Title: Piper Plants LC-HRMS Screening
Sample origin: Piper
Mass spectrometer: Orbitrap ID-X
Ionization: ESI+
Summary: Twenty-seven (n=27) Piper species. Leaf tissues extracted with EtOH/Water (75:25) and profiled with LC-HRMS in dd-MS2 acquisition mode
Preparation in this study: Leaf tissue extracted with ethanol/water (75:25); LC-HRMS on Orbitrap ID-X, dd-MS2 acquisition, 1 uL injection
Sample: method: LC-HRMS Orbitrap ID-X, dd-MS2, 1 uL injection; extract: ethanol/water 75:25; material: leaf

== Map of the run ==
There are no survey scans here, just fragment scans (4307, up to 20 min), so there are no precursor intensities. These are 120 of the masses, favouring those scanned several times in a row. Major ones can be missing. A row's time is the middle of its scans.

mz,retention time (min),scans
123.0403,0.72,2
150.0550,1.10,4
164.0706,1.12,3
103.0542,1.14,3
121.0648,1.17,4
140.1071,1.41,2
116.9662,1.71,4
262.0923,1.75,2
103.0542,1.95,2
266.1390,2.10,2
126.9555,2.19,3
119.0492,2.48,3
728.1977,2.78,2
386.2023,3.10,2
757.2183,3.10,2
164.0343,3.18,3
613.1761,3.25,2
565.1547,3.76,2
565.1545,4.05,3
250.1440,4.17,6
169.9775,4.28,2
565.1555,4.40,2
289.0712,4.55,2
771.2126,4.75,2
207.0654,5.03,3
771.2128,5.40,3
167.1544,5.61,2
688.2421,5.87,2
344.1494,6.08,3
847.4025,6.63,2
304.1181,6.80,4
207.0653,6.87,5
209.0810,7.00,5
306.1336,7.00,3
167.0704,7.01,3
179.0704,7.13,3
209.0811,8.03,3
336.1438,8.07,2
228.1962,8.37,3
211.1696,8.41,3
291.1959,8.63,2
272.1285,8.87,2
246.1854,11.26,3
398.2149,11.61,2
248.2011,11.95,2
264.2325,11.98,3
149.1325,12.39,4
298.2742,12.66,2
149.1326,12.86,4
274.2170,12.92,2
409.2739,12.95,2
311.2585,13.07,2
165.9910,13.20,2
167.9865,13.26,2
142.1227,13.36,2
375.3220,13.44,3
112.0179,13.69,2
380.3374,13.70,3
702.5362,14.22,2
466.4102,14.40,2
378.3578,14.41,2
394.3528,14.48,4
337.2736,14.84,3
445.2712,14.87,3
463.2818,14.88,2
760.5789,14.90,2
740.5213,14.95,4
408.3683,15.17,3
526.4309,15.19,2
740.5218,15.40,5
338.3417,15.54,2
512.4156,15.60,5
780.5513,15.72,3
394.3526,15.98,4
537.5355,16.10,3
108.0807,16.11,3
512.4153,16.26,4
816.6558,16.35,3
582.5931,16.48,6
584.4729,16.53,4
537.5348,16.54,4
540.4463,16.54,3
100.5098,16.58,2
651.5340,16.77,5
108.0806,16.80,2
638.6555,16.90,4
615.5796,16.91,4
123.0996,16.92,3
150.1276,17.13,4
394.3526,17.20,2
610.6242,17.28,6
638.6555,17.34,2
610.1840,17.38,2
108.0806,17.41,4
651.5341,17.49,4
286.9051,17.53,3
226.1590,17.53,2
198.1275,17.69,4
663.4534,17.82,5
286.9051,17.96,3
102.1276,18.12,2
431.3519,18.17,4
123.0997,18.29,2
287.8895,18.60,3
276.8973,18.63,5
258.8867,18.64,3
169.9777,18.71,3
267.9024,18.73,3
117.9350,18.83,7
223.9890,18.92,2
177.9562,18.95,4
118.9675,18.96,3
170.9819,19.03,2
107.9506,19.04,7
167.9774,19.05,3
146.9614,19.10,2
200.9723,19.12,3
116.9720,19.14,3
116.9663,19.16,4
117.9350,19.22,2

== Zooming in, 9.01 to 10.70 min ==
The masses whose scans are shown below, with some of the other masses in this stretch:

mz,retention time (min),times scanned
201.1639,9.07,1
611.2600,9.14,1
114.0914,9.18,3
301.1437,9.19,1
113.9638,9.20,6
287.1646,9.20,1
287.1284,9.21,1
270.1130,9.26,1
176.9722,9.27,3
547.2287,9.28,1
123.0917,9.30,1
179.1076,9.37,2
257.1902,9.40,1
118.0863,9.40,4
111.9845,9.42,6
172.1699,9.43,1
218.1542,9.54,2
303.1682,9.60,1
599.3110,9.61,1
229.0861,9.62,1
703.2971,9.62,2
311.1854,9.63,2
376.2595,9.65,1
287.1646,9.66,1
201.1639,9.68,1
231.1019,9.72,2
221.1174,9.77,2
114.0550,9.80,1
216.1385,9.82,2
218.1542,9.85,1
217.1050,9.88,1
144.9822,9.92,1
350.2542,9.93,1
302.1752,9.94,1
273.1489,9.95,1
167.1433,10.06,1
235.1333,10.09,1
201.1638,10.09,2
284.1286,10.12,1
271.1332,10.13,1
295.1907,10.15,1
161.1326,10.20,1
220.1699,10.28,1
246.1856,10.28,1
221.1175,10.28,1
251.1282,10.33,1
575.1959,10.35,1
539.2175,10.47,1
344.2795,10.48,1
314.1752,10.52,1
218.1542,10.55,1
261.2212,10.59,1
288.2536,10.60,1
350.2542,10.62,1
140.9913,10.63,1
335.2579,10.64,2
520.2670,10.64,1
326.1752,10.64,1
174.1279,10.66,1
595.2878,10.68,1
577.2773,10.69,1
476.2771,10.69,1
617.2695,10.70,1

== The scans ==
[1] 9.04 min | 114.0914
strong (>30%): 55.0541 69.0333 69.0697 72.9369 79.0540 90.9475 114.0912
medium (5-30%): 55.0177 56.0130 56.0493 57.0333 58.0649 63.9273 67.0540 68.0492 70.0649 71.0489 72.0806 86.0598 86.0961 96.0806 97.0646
C6H12NO+; most likely C6H11NO as [M+H]+. No structure assigned. Estimated probability 0.78.
Peak assignments:
  55.0177 C3H3O+ (loss of C3H9N)
  55.0541 C4H7+ (loss of C2H5NO)
  56.0130 C2H2NO+ (loss of C4H10)
  56.0493 C3H6N+ (loss of C3H6O)
  57.0333 C3H5O+ (loss of C3H7N)
  58.0649 C3H8N+ (loss of C3H4O)
  67.0540 C5H7+ (loss of CH5NO)
  68.0492 C4H6N+ (loss of C2H6O)
  69.0333 C4H5O+ (loss of C2H7N)
  69.0697 C5H9+ (loss of CH3NO)
  70.0649 C4H8N+ (loss of C2H4O)
  71.0489 C4H7O+ (loss of C2H5N)
  72.0806 C4H10N+ (loss of C2H2O)
  79.0540 C6H7+ (loss of H2O + NH3)
  86.0598 C4H8NO+ (loss of C2H4)
  86.0961 C5H12N+ (loss of CO)
  96.0806 C6H10N+ (loss of H2O)
  97.0646 C6H9O+ (loss of NH3)
  114.0912 precursor
Candidates, with the chance of each:
  Caprolactam, OC1=NCCCCC1 as [M+H]+: 12%
  Aminocaproic acid, NCCCCCC(=O)O as [M+H-H2O]+: 4%
  Leucine, CC(C)CC(N)C(=O)O as [M+H-H2O]+: 4%
  3-iminohexan-2-one, CCCC(=N)C(C)=O as [M+H]+: 3%
  other: 77%

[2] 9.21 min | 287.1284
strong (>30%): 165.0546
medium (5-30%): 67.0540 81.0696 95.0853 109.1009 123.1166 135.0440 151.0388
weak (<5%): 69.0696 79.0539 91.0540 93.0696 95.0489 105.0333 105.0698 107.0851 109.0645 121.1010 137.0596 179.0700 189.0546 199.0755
Tentative formulas, best first: C17H19O4+ 0.84. Under C17H19O4+: peaks explained: 199.0755 C13H11O2+, 189.0546 C11H9O3+, 165.0546 C9H9O3+, 151.0388 C8H7O3+, 135.0440 C8H7O2+, 123.1166 C9H15+, 109.1009 C8H13+, 95.0853 C7H11+, 95.0489 C6H7O+, 81.0696 C6H9+, 69.0696 C5H9+, 67.0540 C5H7+. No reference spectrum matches. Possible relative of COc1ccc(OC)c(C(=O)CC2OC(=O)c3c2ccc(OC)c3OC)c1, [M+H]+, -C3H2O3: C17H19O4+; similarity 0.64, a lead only.

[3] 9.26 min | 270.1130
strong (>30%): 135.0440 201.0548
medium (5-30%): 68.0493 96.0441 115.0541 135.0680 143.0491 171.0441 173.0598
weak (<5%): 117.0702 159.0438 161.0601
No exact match. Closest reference: Piperine, O=C(C=CC=Cc1ccc2c(c1)OCO2)N1CCCCC1 ([M+H]+ 286.1438), shifted by -16.0313 (-CH4). Ion C16H16NO3+, neutral C16H15NO3.
Peak assignments:
  68.0493 C4H6N+
  96.0441 C5H6NO+
  115.0541 C9H7+
  117.0702 C9H9+
  135.0440 C8H7O2+
  143.0491 C10H7O+
  159.0438 C10H7O2+
  171.0441 C11H7O2+ (loss of C5H9NO)
  173.0598 C11H9O2+ (loss of C5H7NO)
  201.0548 C12H9O3+ (loss of C4H7N)

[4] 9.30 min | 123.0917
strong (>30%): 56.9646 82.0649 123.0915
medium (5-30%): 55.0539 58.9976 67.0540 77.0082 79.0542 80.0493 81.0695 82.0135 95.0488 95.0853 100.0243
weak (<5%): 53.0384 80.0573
By mass alone: 95.0853 C7H11+, 82.0649 C5H8N+, 81.0695 C6H9+, 80.0493 C5H6N+, 79.0542 C6H7+, 67.0540 C5H7+, 55.0539 C4H7+, 53.0384 C4H5+. No formula scored well. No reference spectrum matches.

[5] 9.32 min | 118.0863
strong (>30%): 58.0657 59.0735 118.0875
Composition C5H12NO2+; not identified further. Estimated probability 1.00. Likely class: Carboxylic acids and derivatives.
Peak assignments:
  58.0657 C3H8N+ (loss of C2H4O2)

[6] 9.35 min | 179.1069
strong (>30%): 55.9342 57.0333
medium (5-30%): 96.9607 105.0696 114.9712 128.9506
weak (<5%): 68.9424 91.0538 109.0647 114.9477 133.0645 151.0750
C11H15O2+; most likely C11H14O2 as [M+H]+. No structure assigned. Some main peaks are unassigned, so the spectrum may be mixed.

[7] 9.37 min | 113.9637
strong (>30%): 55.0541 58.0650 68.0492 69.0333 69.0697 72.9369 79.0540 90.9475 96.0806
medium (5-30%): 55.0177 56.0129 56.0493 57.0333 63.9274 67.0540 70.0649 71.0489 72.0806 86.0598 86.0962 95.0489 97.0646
No formula scored well. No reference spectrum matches.

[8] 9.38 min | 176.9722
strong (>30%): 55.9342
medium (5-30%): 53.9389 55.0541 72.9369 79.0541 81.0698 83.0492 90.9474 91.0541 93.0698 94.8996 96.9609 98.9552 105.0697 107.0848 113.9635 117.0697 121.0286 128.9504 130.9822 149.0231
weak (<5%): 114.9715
Reads as inorganic or metal-containing ion. Estimated probability 0.80.

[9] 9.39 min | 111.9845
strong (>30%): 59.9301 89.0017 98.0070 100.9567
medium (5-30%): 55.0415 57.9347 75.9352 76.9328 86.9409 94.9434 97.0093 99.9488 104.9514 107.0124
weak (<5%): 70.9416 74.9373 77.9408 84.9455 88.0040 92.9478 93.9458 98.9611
Reads as inorganic or metal-containing ion. Estimated probability 0.80.

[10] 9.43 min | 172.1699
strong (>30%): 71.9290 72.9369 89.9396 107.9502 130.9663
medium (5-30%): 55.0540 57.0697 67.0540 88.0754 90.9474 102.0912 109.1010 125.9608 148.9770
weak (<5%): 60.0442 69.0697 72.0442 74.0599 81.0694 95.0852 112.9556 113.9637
Ion formula probably C10H22NO+. Some main peaks are unassigned, so the spectrum may be mixed.

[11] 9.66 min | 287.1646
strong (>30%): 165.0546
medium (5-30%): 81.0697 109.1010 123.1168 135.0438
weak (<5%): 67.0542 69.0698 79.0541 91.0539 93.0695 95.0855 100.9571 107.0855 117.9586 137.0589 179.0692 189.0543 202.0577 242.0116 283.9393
Composition C18H23O3+; not identified further. Estimated probability 0.93.
Peak assignments:
  69.0698 C5H9+
  81.0697 C6H9+
  93.0695 C7H9+
  109.1010 C8H13+
  123.1168 C9H15+
  135.0438 C8H7O2+
  165.0546 C9H9O3+
  189.0543 C11H9O3+ (loss of C7H14)

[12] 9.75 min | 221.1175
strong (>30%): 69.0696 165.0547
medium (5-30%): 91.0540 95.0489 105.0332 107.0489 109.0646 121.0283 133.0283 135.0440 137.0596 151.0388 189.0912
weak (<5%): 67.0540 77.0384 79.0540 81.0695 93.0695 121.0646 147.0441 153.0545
Composition C13H17O3+; not identified further. Estimated probability 1.00.
Peak assignments:
  67.0540 C5H7+
  69.0696 C5H9+
  79.0540 C6H7+
  81.0695 C6H9+
  91.0540 C7H7+
  95.0489 C6H7O+
  105.0332 C7H5O+
  107.0489 C7H7O+
  109.0646 C7H9O+
  121.0283 C7H5O2+
  133.0283 C8H5O2+ (loss of C5H12O)
  135.0440 C8H7O2+ (loss of C5H10O)
  137.0596 C8H9O2+ (loss of C5H8O)
  151.0388 C8H7O3+ (loss of C5H10)
  165.0547 C9H9O3+ (loss of C4H8)
  189.0912 C12H13O2+ (loss of CH4O)

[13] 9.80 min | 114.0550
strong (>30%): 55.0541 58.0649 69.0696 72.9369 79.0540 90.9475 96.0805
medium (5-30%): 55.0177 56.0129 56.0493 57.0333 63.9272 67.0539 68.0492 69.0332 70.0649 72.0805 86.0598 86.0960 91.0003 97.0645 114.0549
Ion formula probably C5H8NO2+. Some main peaks are unassigned, so the spectrum may be mixed.

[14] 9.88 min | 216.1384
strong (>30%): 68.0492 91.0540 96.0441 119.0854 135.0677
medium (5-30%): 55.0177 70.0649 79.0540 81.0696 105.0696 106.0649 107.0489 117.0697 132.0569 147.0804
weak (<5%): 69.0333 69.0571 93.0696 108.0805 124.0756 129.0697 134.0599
C14H18NO+; most likely C14H17NO as [M+H]+. No structure assigned. Estimated probability 0.95.
Peak assignments:
  55.0177 C3H3O+
  68.0492 C4H6N+
  70.0649 C4H8N+
  79.0540 C6H7+
  81.0696 C6H9+
  91.0540 C7H7+
  93.0696 C7H9+
  96.0441 C5H6NO+
  105.0696 C8H9+
  106.0649 C7H8N+
  107.0489 C7H7O+
  117.0697 C9H9+ (loss of C5H9NO)
  119.0854 C9H11+ (loss of C5H7NO)
  124.0756 C7H10NO+ (loss of C7H8)
  135.0677 C8H9NO+•
  147.0804 C10H11O+ (loss of C4H7N)
Candidates for C14H17NO [M+H]+, with the chance of each:
  CC=CC=CC=CC=CC(=O)N1C=CCC1 (in silico): 14%
  other: 86%

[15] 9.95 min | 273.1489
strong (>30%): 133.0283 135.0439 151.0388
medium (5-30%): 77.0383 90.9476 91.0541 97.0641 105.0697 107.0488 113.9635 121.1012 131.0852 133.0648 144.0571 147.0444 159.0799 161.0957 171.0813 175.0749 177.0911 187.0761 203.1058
Composition C17H21O3+; not identified further. Estimated probability 0.99.
Peak assignments:
  77.0383 C6H5+
  91.0541 C7H7+
  97.0641 C6H9O+
  105.0697 C8H9+
  107.0488 C7H7O+
  121.1012 C9H13+
  131.0852 C10H11+
  133.0283 C8H5O2+
  133.0648 C9H9O+
  135.0439 C8H7O2+
  144.0571 C10H8O+•
  147.0444 C9H7O2+
  151.0388 C8H7O3+
  159.0799 C11H11O+
  161.0957 C11H13O+
  175.0749 C11H11O2+ (loss of C6H10O)
  177.0911 C11H13O2+ (loss of C6H8O)
  203.1058 C13H15O2+ (loss of C4H6O)

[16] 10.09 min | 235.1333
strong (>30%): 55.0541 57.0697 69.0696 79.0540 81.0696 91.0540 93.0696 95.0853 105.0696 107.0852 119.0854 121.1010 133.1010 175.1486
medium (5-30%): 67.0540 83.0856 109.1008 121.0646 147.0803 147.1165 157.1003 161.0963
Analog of Eremofortin B (CC(C)=C1CC2(C)C(=CC1=O)C1OC1C(O)C2C); mass difference -14.0157, -CH2. Likely C14H18O3, observed as [M+H]+. The scaffold is a hypothesis.
Peak assignments:
  55.0541 C4H7+
  67.0540 C5H7+
  69.0696 C5H9+
  79.0540 C6H7+
  81.0696 C6H9+
  91.0540 C7H7+
  93.0696 C7H9+
  95.0853 C7H11+
  105.0696 C8H9+
  107.0852 C8H11+
  109.1008 C8H13+
  119.0854 C9H11+
  121.0646 C8H9O+
  121.1010 C9H13+
  133.1010 C10H13+
  147.0803 C10H11O+ (loss of C4H8O2)
  147.1165 C11H15+ (loss of C3H4O3)
  157.1003 C12H13+ (loss of C2H6O3)
  161.0963 C11H13O+ (loss of C3H6O2)

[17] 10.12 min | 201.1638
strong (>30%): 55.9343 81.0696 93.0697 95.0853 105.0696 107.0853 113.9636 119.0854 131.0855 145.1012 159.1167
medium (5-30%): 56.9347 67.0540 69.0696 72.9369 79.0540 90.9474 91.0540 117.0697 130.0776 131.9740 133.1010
Composition C15H21+; not identified further. Estimated probability 1.00.
Peak assignments:
  67.0540 C5H7+
  69.0696 C5H9+
  79.0540 C6H7+
  81.0696 C6H9+
  91.0540 C7H7+
  93.0697 C7H9+
  95.0853 C7H11+
  105.0696 C8H9+ (loss of C7H12)
  107.0853 C8H11+ (loss of C7H10)
  117.0697 C9H9+ (loss of C6H12)
  119.0854 C9H11+ (loss of C6H10)
  131.0855 C10H11+ (loss of C5H10)
  133.1010 C10H13+ (loss of C5H8)
  145.1012 C11H13+ (loss of C4H8)
  159.1167 C12H15+ (loss of C3H6)

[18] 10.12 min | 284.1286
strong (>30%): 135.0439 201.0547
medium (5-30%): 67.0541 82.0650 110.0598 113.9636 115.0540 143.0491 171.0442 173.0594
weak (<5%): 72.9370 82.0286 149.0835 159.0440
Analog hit: Piperine | O=C(C=CC=Cc1ccc2c(c1)OCO2)N1CCCCC1 | [M+H]+ | delta -2.0157 | -H2. So [M+H]+ of C17H17NO3. Most simply two fewer hydrogens (one more ring or double bond), position undetermined. The link is tentative.
Peak assignments:
  67.0541 C5H7+
  82.0650 C5H8N+
  110.0598 C6H8NO+
  115.0540 C9H7+
  135.0439 C8H7O2+
  143.0491 C10H7O+
  159.0440 C10H7O2+
  171.0442 C11H7O2+
  173.0594 C11H9O2+
  201.0547 C12H9O3+ (loss of C5H9N)

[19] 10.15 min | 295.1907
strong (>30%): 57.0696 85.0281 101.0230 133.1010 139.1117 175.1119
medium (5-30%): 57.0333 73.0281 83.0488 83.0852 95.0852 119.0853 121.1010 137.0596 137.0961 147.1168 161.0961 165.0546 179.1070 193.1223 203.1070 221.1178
Composition C17H27O4+; not identified further. Estimated probability 1.00.
Peak assignments:
  57.0333 C3H5O+
  57.0696 C4H9+
  73.0281 C3H5O2+
  83.0488 C5H7O+
  83.0852 C6H11+
  85.0281 C4H5O2+
  95.0852 C7H11+
  101.0230 C4H5O3+
  119.0853 C9H11+
  121.1010 C9H13+
  133.1010 C10H13+
  137.0596 C8H9O2+
  137.0961 C9H13O+
  139.1117 C9H15O+
  147.1168 C11H15+
  161.0961 C11H13O+
  165.0546 C9H9O3+
  175.1119 C12H15O+
  179.1070 C11H15O2+
  193.1223 C12H17O2+
  221.1178 C13H17O3+ (loss of C4H10O)

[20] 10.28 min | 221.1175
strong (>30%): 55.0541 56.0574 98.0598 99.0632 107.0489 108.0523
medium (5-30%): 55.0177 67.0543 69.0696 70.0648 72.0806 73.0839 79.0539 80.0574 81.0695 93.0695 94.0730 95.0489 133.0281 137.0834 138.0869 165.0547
Mass differences fit C4H8 to 165.0547. By mass alone: 107.0489 C7H7O+, 98.0598 C5H8NO+, 95.0489 C6H7O+, 93.0695 C7H9+, 81.0695 C6H9+, 79.0539 C6H7+, 72.0806 C4H10N+, 70.0648 C4H8N+, 69.0696 C5H9+, 67.0543 C5H7+, 55.0541 C4H7+, 55.0177 C3H3O+. No formula scored well. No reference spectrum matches.

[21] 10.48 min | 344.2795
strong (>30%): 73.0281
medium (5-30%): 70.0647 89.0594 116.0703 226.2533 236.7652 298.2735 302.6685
Ion formula probably C19H38NO4+. Estimated probability 0.74.
Peak assignments:
  70.0647 C4H8N+
  73.0281 C3H5O2+
  116.0703 C5H10NO2+
  226.2533 C15H32N+
  298.2735 C18H36NO2+ (loss of CH2O2)

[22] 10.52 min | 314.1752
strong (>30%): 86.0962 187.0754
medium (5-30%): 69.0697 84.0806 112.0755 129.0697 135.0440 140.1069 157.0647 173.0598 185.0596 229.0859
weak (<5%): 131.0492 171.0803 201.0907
Composition C19H24NO3+; not identified further. Estimated probability 0.95. Likely class: Benzodioxoles.
Peak assignments:
  69.0697 C5H9+
  84.0806 C5H10N+
  86.0962 C5H12N+
  112.0755 C6H10NO+
  129.0697 C10H9+
  135.0440 C8H7O2+
  140.1069 C8H14NO+
  157.0647 C11H9O+
  173.0598 C11H9O2+
  185.0596 C12H9O2+
  187.0754 C12H11O2+
  201.0907 C13H13O2+
  229.0859 C14H13O3+ (loss of C5H11N)

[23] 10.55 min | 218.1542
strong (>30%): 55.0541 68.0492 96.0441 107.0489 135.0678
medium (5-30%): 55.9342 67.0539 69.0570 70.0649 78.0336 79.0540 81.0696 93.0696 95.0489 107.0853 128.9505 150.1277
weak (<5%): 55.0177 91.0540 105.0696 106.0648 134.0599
C14H20NO+; most likely C14H19NO as [M+H]+. No structure assigned. Estimated probability 0.73.
Peak assignments:
  55.0177 C3H3O+
  55.0541 C4H7+
  67.0539 C5H7+
  68.0492 C4H6N+
  70.0649 C4H8N+
  78.0336 C5H4N+
  79.0540 C6H7+
  81.0696 C6H9+
  91.0540 C7H7+
  93.0696 C7H9+
  95.0489 C6H7O+
  96.0441 C5H6NO+
  105.0696 C8H9+
  106.0648 C7H8N+
  107.0489 C7H7O+
  107.0853 C8H11+
  135.0678 C8H9NO+•
  150.1277 C10H16N+ (loss of C4H4O)
Candidates for C14H19NO [M+H]+, with the chance of each:
  CCCC=CC=CC=CC(=O)N1C=CCC1 (in silico): 12%
  7-pent-1-en-2-yl-1,6,9,9a-tetrahydroquinolizin-4-one, C=C(CCC)C1=CCC2CC=CC(=O)N2C1: 5%
  other: 83%

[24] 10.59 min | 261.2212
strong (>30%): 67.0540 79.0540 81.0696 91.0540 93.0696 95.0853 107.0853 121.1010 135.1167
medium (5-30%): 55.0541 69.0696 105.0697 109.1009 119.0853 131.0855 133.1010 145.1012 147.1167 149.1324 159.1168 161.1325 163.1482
Composition C18H29O+; not identified further. Estimated probability 1.00.
Peak assignments:
  55.0541 C4H7+
  67.0540 C5H7+
  69.0696 C5H9+
  79.0540 C6H7+
  81.0696 C6H9+
  91.0540 C7H7+
  93.0696 C7H9+
  95.0853 C7H11+
  105.0697 C8H9+
  107.0853 C8H11+
  109.1009 C8H13+
  119.0853 C9H11+
  121.1010 C9H13+
  131.0855 C10H11+
  133.1010 C10H13+
  135.1167 C10H15+
  145.1012 C11H13+
  147.1167 C11H15+
  149.1324 C11H17+
  159.1168 C12H15+
  161.1325 C12H17+
  163.1482 C12H19+ (loss of C6H10O)

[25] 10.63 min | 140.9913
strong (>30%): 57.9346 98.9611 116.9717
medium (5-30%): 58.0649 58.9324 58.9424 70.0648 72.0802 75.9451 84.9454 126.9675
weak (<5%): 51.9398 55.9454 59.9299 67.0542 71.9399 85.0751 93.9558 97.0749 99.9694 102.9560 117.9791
Reads as inorganic or metal-containing ion. Estimated probability 0.80.

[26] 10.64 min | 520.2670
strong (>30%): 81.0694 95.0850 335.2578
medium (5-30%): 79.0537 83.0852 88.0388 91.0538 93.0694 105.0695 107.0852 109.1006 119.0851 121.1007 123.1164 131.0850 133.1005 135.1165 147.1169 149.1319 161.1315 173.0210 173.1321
Composition C24H43NO9P+; not identified further. Estimated probability 0.99.
Peak assignments:
  79.0537 C6H7+
  81.0694 C6H9+
  83.0852 C6H11+
  88.0388 C3H6NO2+
  91.0538 C7H7+
  93.0694 C7H9+
  95.0850 C7H11+
  105.0695 C8H9+
  107.0852 C8H11+
  109.1006 C8H13+
  119.0851 C9H11+
  121.1007 C9H13+
  123.1164 C9H15+
  131.0850 C10H11+
  133.1005 C10H13+
  135.1165 C10H15+
  147.1169 C11H15+
  149.1319 C11H17+
  161.1315 C12H17+
  173.0210 C3H10O6P+
  173.1321 C13H17+
  335.2578 C21H35O3+

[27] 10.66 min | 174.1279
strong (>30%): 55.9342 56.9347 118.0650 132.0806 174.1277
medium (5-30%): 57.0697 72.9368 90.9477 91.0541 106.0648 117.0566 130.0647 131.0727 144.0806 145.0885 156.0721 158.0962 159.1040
C12H16N+; most likely C12H15N as [M+H]+. No structure assigned. Estimated probability 0.80.
Peak assignments:
  57.0697 C4H9+
  91.0541 C7H7+ (loss of C5H9N)
  106.0648 C7H8N+ (loss of C5H8)
  117.0566 C8H7N+•
  118.0650 C8H8N+ (loss of C4H8)
  130.0647 C9H8N+ (loss of C3H8)
  131.0727 C9H9N+•
  132.0806 C9H10N+ (loss of C3H6)
  144.0806 C10H10N+ (loss of C2H6)
  145.0885 C10H11N+•
  158.0962 C11H12N+ (loss of CH4)
  159.1040 C11H13N+•
  174.1277 precursor
Candidates for C12H15N [M+H]+, with the chance of each:
  2,2,4-Trimethyl-1,2-dihydroquinoline, CC1=CC(C)(C)Nc2ccccc21: 46%
  2,2,3-trimethyl-1H-quinoline, CC1=Cc2ccccc2NC1(C)C: 6%
  other: 48%

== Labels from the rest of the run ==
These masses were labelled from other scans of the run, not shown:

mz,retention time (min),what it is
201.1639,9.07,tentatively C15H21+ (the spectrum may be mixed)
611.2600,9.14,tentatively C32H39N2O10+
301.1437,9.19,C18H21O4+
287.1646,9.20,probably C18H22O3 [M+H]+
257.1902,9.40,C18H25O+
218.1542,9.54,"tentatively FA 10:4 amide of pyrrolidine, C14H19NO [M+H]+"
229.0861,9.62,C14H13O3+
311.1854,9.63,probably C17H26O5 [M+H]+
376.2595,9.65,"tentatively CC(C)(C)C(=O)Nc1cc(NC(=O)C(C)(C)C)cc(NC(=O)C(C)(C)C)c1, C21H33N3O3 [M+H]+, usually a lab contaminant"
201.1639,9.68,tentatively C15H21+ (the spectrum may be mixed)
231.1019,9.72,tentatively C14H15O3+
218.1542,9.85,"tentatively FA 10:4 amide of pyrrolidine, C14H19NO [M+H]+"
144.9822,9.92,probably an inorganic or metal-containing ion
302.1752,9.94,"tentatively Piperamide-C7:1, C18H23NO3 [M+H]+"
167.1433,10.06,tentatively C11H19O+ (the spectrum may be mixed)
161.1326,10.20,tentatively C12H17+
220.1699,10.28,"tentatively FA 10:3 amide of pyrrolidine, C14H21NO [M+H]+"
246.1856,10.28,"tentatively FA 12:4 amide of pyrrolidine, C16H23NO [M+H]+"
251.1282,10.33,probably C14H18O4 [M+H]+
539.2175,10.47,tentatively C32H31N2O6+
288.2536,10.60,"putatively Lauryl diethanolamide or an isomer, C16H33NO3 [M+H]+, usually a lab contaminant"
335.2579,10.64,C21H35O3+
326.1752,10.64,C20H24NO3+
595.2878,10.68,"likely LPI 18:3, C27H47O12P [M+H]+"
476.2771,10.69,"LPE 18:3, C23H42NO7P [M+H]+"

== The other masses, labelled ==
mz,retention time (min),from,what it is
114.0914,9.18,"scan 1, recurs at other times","probably C6H11NO [M+H]+ (perhaps background, or a peak's tail)"
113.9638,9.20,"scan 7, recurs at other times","unknown (perhaps background, or a peak's tail)"
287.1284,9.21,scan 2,unknown
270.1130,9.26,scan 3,probably C16H15NO3 [M+H]+
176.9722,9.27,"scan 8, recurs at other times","probably an inorganic or metal-containing ion (perhaps background, or a peak's tail)"
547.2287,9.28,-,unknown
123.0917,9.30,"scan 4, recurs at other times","unknown (perhaps background, or a peak's tail)"
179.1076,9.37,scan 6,probably C11H14O2 [M+H]+ (the spectrum may be mixed)
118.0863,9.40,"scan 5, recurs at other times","C5H12NO2+ (perhaps background, or a peak's tail)"
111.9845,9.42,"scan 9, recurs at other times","probably an inorganic or metal-containing ion (perhaps background, or a peak's tail)"
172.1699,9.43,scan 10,tentatively C10H22NO+ (the spectrum may be mixed)
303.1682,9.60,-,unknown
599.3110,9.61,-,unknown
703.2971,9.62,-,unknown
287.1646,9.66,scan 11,C18H23O3+
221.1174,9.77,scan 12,C13H17O3+
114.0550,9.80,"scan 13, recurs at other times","tentatively C5H8NO2+ (the spectrum may be mixed) (perhaps background, or a peak's tail)"
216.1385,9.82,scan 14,probably C14H17NO [M+H]+
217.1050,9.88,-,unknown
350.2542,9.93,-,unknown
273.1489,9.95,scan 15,C17H21O3+
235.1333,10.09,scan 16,probably C14H18O3 [M+H]+
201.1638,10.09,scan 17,C15H21+
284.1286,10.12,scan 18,probably C17H17NO3 [M+H]+
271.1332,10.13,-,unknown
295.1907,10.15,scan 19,C17H27O4+
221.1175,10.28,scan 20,unknown
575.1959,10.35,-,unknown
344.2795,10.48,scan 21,tentatively C19H38NO4+
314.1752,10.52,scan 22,C19H24NO3+
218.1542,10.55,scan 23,probably C14H19NO [M+H]+
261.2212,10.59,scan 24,C18H29O+
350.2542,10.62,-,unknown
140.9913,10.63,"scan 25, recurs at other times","probably an inorganic or metal-containing ion (perhaps background, or a peak's tail)"
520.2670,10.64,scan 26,C24H43NO9P+
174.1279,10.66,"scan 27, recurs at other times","probably C12H15N [M+H]+ (perhaps background, or a peak's tail)"
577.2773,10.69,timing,probably [M+H-H2O]+ of the molecule that gives 595.2878 (likely LPI 18:3)
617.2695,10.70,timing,probably [M+Na]+ of the molecule that gives 595.2878 (likely LPI 18:3)

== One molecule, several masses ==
- At 10.68 min, 3 masses probably come from one molecule, likely LPI 18:3 (C27H47O12P): 595.2878 [M+H]+, 617.2695 [M+Na]+ and 577.2773 [M+H-H2O]+.